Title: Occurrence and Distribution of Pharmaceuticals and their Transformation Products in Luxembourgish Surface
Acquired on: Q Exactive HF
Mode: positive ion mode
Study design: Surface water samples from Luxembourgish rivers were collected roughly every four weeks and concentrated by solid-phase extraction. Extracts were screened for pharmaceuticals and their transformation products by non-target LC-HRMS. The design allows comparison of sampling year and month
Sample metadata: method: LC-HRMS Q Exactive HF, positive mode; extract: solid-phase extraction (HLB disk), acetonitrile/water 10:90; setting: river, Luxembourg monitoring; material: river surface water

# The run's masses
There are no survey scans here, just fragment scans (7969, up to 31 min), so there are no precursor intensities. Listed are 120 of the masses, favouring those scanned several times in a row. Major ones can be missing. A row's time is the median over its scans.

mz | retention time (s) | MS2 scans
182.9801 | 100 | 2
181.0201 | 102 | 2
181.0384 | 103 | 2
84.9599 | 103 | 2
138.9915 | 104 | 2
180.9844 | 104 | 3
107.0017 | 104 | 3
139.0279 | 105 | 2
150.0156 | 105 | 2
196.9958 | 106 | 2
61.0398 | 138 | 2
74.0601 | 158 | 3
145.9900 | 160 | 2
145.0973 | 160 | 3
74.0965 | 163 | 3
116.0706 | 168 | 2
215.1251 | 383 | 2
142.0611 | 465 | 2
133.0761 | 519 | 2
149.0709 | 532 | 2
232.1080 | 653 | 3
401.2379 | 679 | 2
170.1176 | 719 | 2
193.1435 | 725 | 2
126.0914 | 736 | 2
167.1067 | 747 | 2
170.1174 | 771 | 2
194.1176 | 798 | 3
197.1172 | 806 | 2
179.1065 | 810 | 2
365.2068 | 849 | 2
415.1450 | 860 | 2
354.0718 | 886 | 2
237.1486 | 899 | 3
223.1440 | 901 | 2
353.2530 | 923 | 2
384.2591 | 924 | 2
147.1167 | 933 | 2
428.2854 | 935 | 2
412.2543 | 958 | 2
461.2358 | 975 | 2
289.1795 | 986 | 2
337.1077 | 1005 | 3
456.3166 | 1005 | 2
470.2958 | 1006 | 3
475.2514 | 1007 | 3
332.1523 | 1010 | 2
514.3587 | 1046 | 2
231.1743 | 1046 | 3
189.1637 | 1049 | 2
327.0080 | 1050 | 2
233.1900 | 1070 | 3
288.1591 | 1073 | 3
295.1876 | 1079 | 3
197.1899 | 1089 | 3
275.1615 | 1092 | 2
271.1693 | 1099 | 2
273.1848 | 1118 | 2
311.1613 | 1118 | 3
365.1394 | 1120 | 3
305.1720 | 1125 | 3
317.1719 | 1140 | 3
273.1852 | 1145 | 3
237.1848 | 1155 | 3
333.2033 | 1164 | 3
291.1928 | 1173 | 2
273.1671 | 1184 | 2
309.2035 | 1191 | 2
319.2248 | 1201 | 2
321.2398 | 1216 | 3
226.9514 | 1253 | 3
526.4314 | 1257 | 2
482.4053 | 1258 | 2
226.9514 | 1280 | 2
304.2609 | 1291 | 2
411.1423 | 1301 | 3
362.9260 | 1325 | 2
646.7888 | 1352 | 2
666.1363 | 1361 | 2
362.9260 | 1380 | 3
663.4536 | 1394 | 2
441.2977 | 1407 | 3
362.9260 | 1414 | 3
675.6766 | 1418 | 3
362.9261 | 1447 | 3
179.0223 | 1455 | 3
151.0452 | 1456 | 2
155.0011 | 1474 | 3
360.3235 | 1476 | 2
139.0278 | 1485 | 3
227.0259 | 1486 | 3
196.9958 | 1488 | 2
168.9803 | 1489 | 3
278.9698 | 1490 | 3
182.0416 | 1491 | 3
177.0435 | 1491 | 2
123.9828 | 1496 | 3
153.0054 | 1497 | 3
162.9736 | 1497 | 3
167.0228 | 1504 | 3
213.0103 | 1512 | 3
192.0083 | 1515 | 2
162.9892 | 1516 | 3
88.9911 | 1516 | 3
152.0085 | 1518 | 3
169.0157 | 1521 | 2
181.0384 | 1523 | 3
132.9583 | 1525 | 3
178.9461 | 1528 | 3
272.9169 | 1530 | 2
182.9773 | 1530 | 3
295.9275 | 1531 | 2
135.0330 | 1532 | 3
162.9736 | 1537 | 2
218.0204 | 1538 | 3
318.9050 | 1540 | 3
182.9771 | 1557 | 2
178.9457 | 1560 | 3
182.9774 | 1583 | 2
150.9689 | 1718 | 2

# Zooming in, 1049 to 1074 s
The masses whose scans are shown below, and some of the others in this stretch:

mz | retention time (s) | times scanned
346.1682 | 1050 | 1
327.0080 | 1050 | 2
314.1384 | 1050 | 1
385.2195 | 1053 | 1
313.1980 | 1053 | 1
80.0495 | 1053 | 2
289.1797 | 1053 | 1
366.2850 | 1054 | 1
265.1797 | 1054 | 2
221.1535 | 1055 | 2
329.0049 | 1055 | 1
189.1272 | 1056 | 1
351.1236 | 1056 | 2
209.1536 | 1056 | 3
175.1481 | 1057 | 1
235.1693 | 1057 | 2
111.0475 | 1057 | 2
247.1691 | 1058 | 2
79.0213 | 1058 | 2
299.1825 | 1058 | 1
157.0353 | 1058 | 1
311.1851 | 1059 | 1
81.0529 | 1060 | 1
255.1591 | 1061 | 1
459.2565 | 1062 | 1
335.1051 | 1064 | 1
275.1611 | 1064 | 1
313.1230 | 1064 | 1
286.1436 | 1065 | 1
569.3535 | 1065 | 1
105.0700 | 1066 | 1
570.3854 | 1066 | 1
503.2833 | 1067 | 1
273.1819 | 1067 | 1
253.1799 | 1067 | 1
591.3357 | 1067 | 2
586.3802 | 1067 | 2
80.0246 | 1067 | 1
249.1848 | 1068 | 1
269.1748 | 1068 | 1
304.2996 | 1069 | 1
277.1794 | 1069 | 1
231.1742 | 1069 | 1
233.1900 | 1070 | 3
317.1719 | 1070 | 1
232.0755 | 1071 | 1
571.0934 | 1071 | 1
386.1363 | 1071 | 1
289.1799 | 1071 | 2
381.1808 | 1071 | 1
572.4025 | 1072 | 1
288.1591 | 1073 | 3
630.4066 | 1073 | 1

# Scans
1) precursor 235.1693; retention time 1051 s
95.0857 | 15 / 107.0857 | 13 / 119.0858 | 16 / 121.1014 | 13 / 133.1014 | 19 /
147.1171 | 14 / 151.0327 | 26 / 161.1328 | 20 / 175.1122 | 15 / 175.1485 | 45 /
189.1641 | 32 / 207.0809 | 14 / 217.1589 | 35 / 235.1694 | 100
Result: Composition C15H23O2+; not identified further.
Assigned peaks:
- 95.0857 C7H11+
- 107.0857 C8H11+
- 119.0858 C9H11+
- 121.1014 C9H13+
- 133.1014 C10H13+
- 147.1171 C11H15+
- 161.1328 C12H17+
- 175.1122 C12H15O+
- 175.1485 C13H19+
- 189.1641 C14H21+
- 217.1589 C15H21O+
- 235.1694 C15H23O2+ precursor

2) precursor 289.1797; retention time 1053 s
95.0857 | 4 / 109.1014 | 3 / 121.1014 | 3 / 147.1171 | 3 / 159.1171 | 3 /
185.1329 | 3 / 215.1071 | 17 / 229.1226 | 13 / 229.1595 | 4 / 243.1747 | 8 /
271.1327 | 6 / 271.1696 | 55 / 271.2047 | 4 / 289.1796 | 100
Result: Composition C18H25O3+; not identified further.
Assigned peaks:
- 95.0857 C7H11+
- 109.1014 C8H13+
- 121.1014 C9H13+
- 147.1171 C11H15+
- 159.1171 C12H15+
- 185.1329 C14H17+
- 215.1071 C14H15O2+
- 229.1226 C15H17O2+
- 229.1595 C16H21O+
- 243.1747 C17H23O+
- 271.1696 C18H23O2+
- 289.1796 C18H25O3+ precursor

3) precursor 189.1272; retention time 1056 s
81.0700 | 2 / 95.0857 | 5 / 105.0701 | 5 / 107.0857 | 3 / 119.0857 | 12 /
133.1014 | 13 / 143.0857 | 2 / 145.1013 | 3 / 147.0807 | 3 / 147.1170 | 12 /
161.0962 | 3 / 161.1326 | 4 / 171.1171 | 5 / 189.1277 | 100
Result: Composition C13H17O+; not identified further.
Assigned peaks:
- 81.0700 C6H9+
- 95.0857 C7H11+
- 105.0701 C8H9+
- 107.0857 C8H11+
- 119.0857 C9H11+
- 133.1014 C10H13+
- 143.0857 C11H11+
- 145.1013 C11H13+
- 147.0807 C10H11O+
- 147.1170 C11H15+
- 161.0962 C11H13O+
- 161.1326 C12H17+
- 171.1171 C13H15+
- 189.1277 C13H17O+ precursor

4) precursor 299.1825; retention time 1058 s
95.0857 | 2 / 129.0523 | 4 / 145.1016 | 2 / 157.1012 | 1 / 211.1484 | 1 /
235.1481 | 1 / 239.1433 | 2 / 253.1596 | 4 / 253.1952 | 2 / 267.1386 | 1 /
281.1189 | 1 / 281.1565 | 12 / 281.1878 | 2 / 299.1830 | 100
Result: Fragments with one fitting formula: 157.1012 C12H13+, 145.1016 C11H13+, 95.0857 C7H11+.

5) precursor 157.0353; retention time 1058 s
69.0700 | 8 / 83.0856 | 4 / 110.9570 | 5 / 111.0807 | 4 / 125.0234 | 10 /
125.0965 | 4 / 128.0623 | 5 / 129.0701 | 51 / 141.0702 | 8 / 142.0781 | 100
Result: Fragments with one fitting formula: 125.0234 C6H5O3+.

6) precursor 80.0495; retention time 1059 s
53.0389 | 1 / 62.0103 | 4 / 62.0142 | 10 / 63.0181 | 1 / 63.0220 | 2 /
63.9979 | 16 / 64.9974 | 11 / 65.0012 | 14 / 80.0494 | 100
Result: Tentative composition C5H6N+.

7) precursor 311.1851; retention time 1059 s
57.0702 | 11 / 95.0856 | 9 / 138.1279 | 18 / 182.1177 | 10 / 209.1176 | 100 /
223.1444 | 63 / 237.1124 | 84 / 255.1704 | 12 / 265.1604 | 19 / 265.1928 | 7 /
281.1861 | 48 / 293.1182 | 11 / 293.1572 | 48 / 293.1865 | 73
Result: Tentative composition C17H27O5+. This scan alone may not settle the call.

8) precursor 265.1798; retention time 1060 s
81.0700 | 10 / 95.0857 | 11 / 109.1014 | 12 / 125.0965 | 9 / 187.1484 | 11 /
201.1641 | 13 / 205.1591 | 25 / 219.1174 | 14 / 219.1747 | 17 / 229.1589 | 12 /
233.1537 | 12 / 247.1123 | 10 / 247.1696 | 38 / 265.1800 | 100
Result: Composition C16H25O3+; not identified further.
Assigned peaks:
- 81.0700 C6H9+
- 95.0857 C7H11+
- 109.1014 C8H13+
- 125.0965 C8H13O+
- 187.1484 C14H19+
- 201.1641 C15H21+
- 205.1591 C14H21O+
- 219.1747 C15H23O+
- 229.1589 C16H21O+
- 233.1537 C15H21O2+
- 247.1696 C16H23O2+
- 265.1800 C16H25O3+ precursor

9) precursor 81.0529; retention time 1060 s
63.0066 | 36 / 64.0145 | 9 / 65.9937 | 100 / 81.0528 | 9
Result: Tentative composition C5H6N+. The selected precursor is its M+1 isotope peak.

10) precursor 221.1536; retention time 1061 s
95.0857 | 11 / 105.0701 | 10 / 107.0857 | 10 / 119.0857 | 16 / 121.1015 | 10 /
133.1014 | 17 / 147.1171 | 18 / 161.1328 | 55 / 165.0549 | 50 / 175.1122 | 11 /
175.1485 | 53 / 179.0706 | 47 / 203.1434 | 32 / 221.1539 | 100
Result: Composition C14H21O2+; not identified further.
Assigned peaks:
- 95.0857 C7H11+
- 105.0701 C8H9+
- 107.0857 C8H11+
- 119.0857 C9H11+
- 121.1015 C9H13+
- 133.1014 C10H13+
- 147.1171 C11H15+
- 161.1328 C12H17+
- 175.1122 C12H15O+
- 175.1485 C13H19+
- 203.1434 C14H19O+
- 221.1539 C14H21O2+ precursor

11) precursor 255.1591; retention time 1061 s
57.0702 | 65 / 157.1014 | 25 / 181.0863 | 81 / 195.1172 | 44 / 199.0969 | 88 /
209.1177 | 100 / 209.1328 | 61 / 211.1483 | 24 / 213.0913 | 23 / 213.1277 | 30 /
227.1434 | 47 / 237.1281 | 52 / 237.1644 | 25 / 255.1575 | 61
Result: Tentative composition C14H23O4+.
Assigned peaks:
- 57.0702 C4H9+
- 157.1014 C12H13+
- 181.0863 C10H13O3+
- 199.0969 C10H15O4+
- 209.1177 C12H17O3+
- 255.1575 C14H23O4+ precursor

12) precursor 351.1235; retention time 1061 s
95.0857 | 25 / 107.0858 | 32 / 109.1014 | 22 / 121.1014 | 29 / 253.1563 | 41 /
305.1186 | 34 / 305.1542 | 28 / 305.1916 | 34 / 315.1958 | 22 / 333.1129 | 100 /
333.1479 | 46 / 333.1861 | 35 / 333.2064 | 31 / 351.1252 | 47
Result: Tentative composition C21H19O5+. This scan alone may not settle the call.

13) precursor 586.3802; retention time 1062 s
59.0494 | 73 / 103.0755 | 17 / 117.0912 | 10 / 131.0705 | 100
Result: C27H56NO12+; most likely C27H52O12 as [M+NH4]+. No structure assigned.
Assigned peaks:
- 59.0494 C3H7O+
- 103.0755 C5H11O2+
- 117.0912 C6H13O2+
- 131.0705 C6H11O3+

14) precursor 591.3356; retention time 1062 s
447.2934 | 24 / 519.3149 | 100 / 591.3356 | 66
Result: Appears at about the same time as scan 13, and the two masses fit one molecule, C27H52O12, as [M+NH4]+ there and [M+Na]+ here. So this ion is probably C27H52NaO12+.
Assigned peaks:
- 447.2934 C21H44NaO8+
- 519.3149 C24H48NaO10+
- 591.3356 C27H52NaO12+ precursor

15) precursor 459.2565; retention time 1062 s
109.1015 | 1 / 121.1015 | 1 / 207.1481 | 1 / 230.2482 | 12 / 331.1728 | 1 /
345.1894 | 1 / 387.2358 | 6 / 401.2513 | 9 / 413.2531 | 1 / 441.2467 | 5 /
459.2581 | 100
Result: C21H40NaO9+; most likely C21H40O9 as [M+Na]+. No structure assigned. Another ion of the same compound would help confirm this.
Assigned peaks:
- 109.1015 C8H13+
- 121.1015 C9H13+
- 331.1728 C14H28NaO7+
- 345.1894 C15H30NaO7+
- 387.2358 C18H36NaO7+
- 401.2513 C19H38NaO7+
- 413.2531 C20H38NaO7+
- 441.2467 C21H38NaO8+
- 459.2581 C21H40NaO9+ precursor

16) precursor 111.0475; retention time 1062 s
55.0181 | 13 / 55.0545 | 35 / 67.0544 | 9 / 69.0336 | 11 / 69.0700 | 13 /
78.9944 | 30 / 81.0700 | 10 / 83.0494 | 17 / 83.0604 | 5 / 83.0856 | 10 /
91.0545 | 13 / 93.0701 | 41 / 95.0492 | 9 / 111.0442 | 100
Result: Unassigned.

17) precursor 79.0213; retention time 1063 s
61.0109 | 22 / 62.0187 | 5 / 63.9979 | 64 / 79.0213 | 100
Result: C2H6OS, seen as [M+H]+; assigned to Dimethyl sulfoxide, C[S+](C)[O-].
Possible structures for C2H6OS [M+H]+ (probability):
- Dimethyl sulfoxide, C[S+](C)[O-], p=0.90
- not listed, p=0.10
Assigned peaks:
- 61.0109 C2H5S+
- 79.0213 C2H7OS+ precursor

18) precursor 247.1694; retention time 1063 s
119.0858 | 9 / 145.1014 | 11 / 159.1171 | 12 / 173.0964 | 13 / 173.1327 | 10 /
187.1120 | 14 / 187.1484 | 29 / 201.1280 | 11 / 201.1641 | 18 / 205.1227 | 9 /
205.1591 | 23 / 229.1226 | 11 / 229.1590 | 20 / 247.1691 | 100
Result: Composition C16H23O2+; not identified further.
Assigned peaks:
- 119.0858 C9H11+
- 145.1014 C11H13+
- 159.1171 C12H15+
- 173.0964 C12H13O+
- 173.1327 C13H17+
- 187.1120 C13H15O+
- 187.1484 C14H19+
- 201.1280 C14H17O+
- 201.1641 C15H21+
- 205.1227 C13H17O2+
- 205.1591 C14H21O+
- 229.1590 C16H21O+
- 247.1691 C16H23O2+ precursor

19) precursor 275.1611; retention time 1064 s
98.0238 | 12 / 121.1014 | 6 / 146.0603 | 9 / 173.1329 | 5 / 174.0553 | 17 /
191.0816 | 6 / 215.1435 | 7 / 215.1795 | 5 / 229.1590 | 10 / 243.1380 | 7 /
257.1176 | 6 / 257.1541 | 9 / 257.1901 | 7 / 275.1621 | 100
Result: Tentative composition C15H24NaO3+. Another ion of the same compound would help confirm this.

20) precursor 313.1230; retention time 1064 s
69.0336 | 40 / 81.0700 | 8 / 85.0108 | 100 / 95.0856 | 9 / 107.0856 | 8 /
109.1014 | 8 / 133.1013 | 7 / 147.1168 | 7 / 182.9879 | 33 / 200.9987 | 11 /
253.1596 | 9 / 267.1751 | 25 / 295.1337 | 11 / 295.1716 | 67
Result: Fragments with one fitting formula: 147.1168 C11H15+, 133.1013 C10H13+, 109.1014 C8H13+, 107.0856 C8H11+, 95.0856 C7H11+, 81.0700 C6H9+, 69.0336 C4H5O+.

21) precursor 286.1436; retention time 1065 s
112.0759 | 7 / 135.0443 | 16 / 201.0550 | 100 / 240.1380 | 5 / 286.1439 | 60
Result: Neutral formula C17H19NO3 ([M+H]+); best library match Piperine, SMILES O=C(C=CC=Cc1ccc2c(c1)OCO2)N1CCCCC1. Compound class: Alkaloids and derivatives.
Assigned peaks:
- 112.0759 C6H10NO+ (piece *C(=O)N1CCCCC1)
- 135.0443 C8H7O2+
- 201.0550 C12H9O3+ (piece *C(=O)C=CC=Cc1ccc2c(c1)OCO2)
- 286.1439 C17H20NO3+ precursor

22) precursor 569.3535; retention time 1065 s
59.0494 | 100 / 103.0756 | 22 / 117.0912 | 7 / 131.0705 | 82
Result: Appears at about the same time as scan 13, and the two masses fit one molecule, C27H52O12, as [M+NH4]+ there and [M+H]+ here. That would make the ion C27H53O12+.
Assigned peaks:
- 59.0494 C3H7O+
- 103.0756 C5H11O2+
- 117.0912 C6H13O2+
- 131.0705 C6H11O3+

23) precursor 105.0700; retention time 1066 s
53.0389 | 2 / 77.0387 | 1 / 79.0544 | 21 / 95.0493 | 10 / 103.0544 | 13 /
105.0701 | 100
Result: Composition C8H9+; not identified further.

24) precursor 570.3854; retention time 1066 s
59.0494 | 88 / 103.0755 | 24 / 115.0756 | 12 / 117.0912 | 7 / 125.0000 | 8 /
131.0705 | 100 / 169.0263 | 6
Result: Tentative composition C27H56NO11+.
Assigned peaks:
- 59.0494 C3H7O+
- 103.0755 C5H11O2+
- 115.0756 C6H11O2+
- 117.0912 C6H13O2+
- 131.0705 C6H11O3+

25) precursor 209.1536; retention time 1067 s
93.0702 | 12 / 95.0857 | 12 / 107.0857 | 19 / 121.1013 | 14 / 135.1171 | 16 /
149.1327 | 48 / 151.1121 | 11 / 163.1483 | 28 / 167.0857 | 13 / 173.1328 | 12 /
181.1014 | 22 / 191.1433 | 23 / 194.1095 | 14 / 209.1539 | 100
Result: Composition C13H21O2+; not identified further.
Assigned peaks:
- 93.0702 C7H9+
- 95.0857 C7H11+
- 107.0857 C8H11+
- 121.1013 C9H13+
- 135.1171 C10H15+
- 149.1327 C11H17+
- 151.1121 C10H15O+
- 163.1483 C12H19+
- 173.1328 C13H17+
- 191.1433 C13H19O+
- 209.1539 C13H21O2+ precursor

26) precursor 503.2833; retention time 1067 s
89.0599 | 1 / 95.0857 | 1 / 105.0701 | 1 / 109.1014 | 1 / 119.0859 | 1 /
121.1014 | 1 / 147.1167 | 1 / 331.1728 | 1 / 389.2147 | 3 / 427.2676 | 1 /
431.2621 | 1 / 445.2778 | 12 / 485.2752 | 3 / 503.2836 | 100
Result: Fragments with one fitting formula: 147.1167 C11H15+, 121.1014 C9H13+, 119.0859 C9H11+, 109.1014 C8H13+, 95.0857 C7H11+, 89.0599 C4H9O2+.

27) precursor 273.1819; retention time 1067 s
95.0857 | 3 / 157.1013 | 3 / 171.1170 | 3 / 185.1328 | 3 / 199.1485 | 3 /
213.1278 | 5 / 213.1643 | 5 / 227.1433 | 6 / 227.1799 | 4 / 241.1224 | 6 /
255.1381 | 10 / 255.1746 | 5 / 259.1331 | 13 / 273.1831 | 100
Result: Fragments with one fitting formula: 95.0857 C7H11+.

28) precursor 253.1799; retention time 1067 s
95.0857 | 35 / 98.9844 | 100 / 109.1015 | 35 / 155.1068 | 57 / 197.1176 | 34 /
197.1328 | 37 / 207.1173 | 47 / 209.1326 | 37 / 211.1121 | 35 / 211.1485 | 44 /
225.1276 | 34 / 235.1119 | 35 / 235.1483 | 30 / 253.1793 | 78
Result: Composition C15H25O3+; not identified further.
Assigned peaks:
- 95.0857 C7H11+
- 109.1015 C8H13+
- 155.1068 C9H15O2+
- 197.1176 C11H17O3+
- 253.1793 C15H25O3+ precursor

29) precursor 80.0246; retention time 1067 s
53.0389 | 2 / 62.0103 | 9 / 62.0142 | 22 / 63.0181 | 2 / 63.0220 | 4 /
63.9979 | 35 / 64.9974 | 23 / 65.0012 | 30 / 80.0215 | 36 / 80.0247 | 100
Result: Composition C2H7OS+; not identified further. The selected precursor is its M+1 isotope peak.

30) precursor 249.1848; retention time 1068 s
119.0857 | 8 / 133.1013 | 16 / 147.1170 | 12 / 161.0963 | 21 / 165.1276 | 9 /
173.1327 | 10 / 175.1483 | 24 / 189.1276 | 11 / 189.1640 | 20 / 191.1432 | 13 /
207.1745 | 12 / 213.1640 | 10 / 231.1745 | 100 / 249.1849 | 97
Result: Composition C16H25O2+; not identified further.
Assigned peaks:
- 119.0857 C9H11+
- 133.1013 C10H13+
- 147.1170 C11H15+
- 161.0963 C11H13O+
- 165.1276 C11H17O+
- 173.1327 C13H17+
- 175.1483 C13H19+
- 189.1276 C13H17O+
- 189.1640 C14H21+
- 191.1432 C13H19O+
- 207.1745 C14H23O+
- 213.1640 C16H21+
- 231.1745 C16H23O+
- 249.1849 C16H25O2+ precursor

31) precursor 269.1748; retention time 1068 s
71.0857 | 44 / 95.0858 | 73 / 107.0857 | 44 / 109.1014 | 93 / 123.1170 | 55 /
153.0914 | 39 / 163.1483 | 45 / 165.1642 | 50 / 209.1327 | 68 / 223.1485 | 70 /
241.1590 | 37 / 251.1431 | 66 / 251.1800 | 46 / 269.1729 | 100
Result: Tentative composition C15H25O4+.
Assigned peaks:
- 71.0857 C5H11+
- 95.0858 C7H11+
- 107.0857 C8H11+
- 109.1014 C8H13+
- 123.1170 C9H15+
- 153.0914 C9H13O2+
- 163.1483 C12H19+
- 165.1642 C12H21+
- 269.1729 C15H25O4+ precursor

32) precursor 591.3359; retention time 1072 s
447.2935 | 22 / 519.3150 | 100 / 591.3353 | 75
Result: Appears at about the same time as scan 13, and together they fit one molecule, C27H52O12, as [M+NH4]+ there and [M+Na]+ here. That would make the ion C27H52NaO12+.
Assigned peaks:
- 447.2935 C21H44NaO8+
- 519.3150 C24H48NaO10+
- 591.3353 C27H52NaO12+ precursor

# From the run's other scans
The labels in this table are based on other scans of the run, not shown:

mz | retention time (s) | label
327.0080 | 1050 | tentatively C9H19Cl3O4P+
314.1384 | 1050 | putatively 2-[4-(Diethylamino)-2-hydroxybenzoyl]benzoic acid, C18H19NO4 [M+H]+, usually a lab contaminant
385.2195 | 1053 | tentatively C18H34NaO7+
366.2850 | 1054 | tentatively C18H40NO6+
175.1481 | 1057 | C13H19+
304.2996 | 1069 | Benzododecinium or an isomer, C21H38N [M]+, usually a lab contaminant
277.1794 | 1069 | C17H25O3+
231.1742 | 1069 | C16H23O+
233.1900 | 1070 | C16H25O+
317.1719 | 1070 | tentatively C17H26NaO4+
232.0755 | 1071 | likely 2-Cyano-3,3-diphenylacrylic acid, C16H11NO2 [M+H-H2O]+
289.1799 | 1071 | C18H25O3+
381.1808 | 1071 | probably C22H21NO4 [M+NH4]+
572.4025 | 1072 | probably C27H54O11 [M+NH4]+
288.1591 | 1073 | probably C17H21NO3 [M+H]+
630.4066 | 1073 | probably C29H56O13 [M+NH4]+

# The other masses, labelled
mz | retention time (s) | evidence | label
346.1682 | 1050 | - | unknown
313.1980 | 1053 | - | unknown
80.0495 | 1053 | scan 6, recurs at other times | tentatively C5H6N+ (perhaps background, or a peak's tail)
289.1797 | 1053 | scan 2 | C18H25O3+
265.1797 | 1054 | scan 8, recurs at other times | C16H25O3+ (perhaps background, or a peak's tail)
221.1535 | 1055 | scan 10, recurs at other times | C14H21O2+ (perhaps background, or a peak's tail)
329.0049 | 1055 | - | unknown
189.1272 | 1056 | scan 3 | C13H17O+
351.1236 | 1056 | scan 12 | tentatively C21H19O5+
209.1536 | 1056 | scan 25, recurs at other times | C13H21O2+ (perhaps background, or a peak's tail)
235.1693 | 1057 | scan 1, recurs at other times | C15H23O2+ (perhaps background, or a peak's tail)
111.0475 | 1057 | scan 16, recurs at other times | unknown (perhaps background, or a peak's tail)
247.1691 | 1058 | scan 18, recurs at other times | C16H23O2+ (perhaps background, or a peak's tail)
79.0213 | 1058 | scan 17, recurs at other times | Dimethyl sulfoxide, C2H6OS [M+H]+, usually a lab contaminant (perhaps background, or a peak's tail)
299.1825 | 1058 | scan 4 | unknown
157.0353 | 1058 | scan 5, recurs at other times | unknown (perhaps background, or a peak's tail)
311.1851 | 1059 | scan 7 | tentatively C17H27O5+
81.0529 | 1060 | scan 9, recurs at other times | perhaps an isotope peak of C5H6N+ (perhaps background, or a peak's tail)
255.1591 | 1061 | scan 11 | tentatively C14H23O4+
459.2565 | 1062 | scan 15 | probably C21H40O9 [M+Na]+
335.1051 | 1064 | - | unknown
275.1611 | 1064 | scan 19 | tentatively C15H24NaO3+
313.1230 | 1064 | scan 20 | unknown
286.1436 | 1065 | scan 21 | putatively Piperine, C17H19NO3 [M+H]+
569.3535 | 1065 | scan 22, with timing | probably [M+H]+ of the molecule that gives 586.3802 (C27H52O12)
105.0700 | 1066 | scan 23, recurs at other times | probably C8H9+ (perhaps background, or a peak's tail)
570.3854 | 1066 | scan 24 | tentatively C27H56NO11+
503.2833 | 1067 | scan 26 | unknown
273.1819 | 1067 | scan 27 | unknown
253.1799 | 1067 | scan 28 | C15H25O3+
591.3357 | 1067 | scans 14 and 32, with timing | probably [M+Na]+ of the molecule that gives 586.3802 (C27H52O12)
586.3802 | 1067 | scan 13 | probably C27H52O12 [M+NH4]+
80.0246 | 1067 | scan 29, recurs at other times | perhaps an isotope peak of C2H7OS+ (perhaps background, or a peak's tail)
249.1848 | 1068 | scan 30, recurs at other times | C16H25O2+ (perhaps background, or a peak's tail)
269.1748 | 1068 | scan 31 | tentatively C15H25O4+
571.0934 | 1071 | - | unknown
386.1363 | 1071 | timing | probably [M+Na]+ of the molecule that gives 381.1808 (C22H21NO4)

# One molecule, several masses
- At 1067 s, 3 masses probably come from one molecule, C27H52O12: 586.3802 [M+NH4]+, 569.3535 [M+H]+ and 591.3357 [M+Na]+.
- At 1071 s, 2 masses probably come from one molecule, C22H21NO4: 381.1808 [M+NH4]+ and 386.1363 [M+Na]+.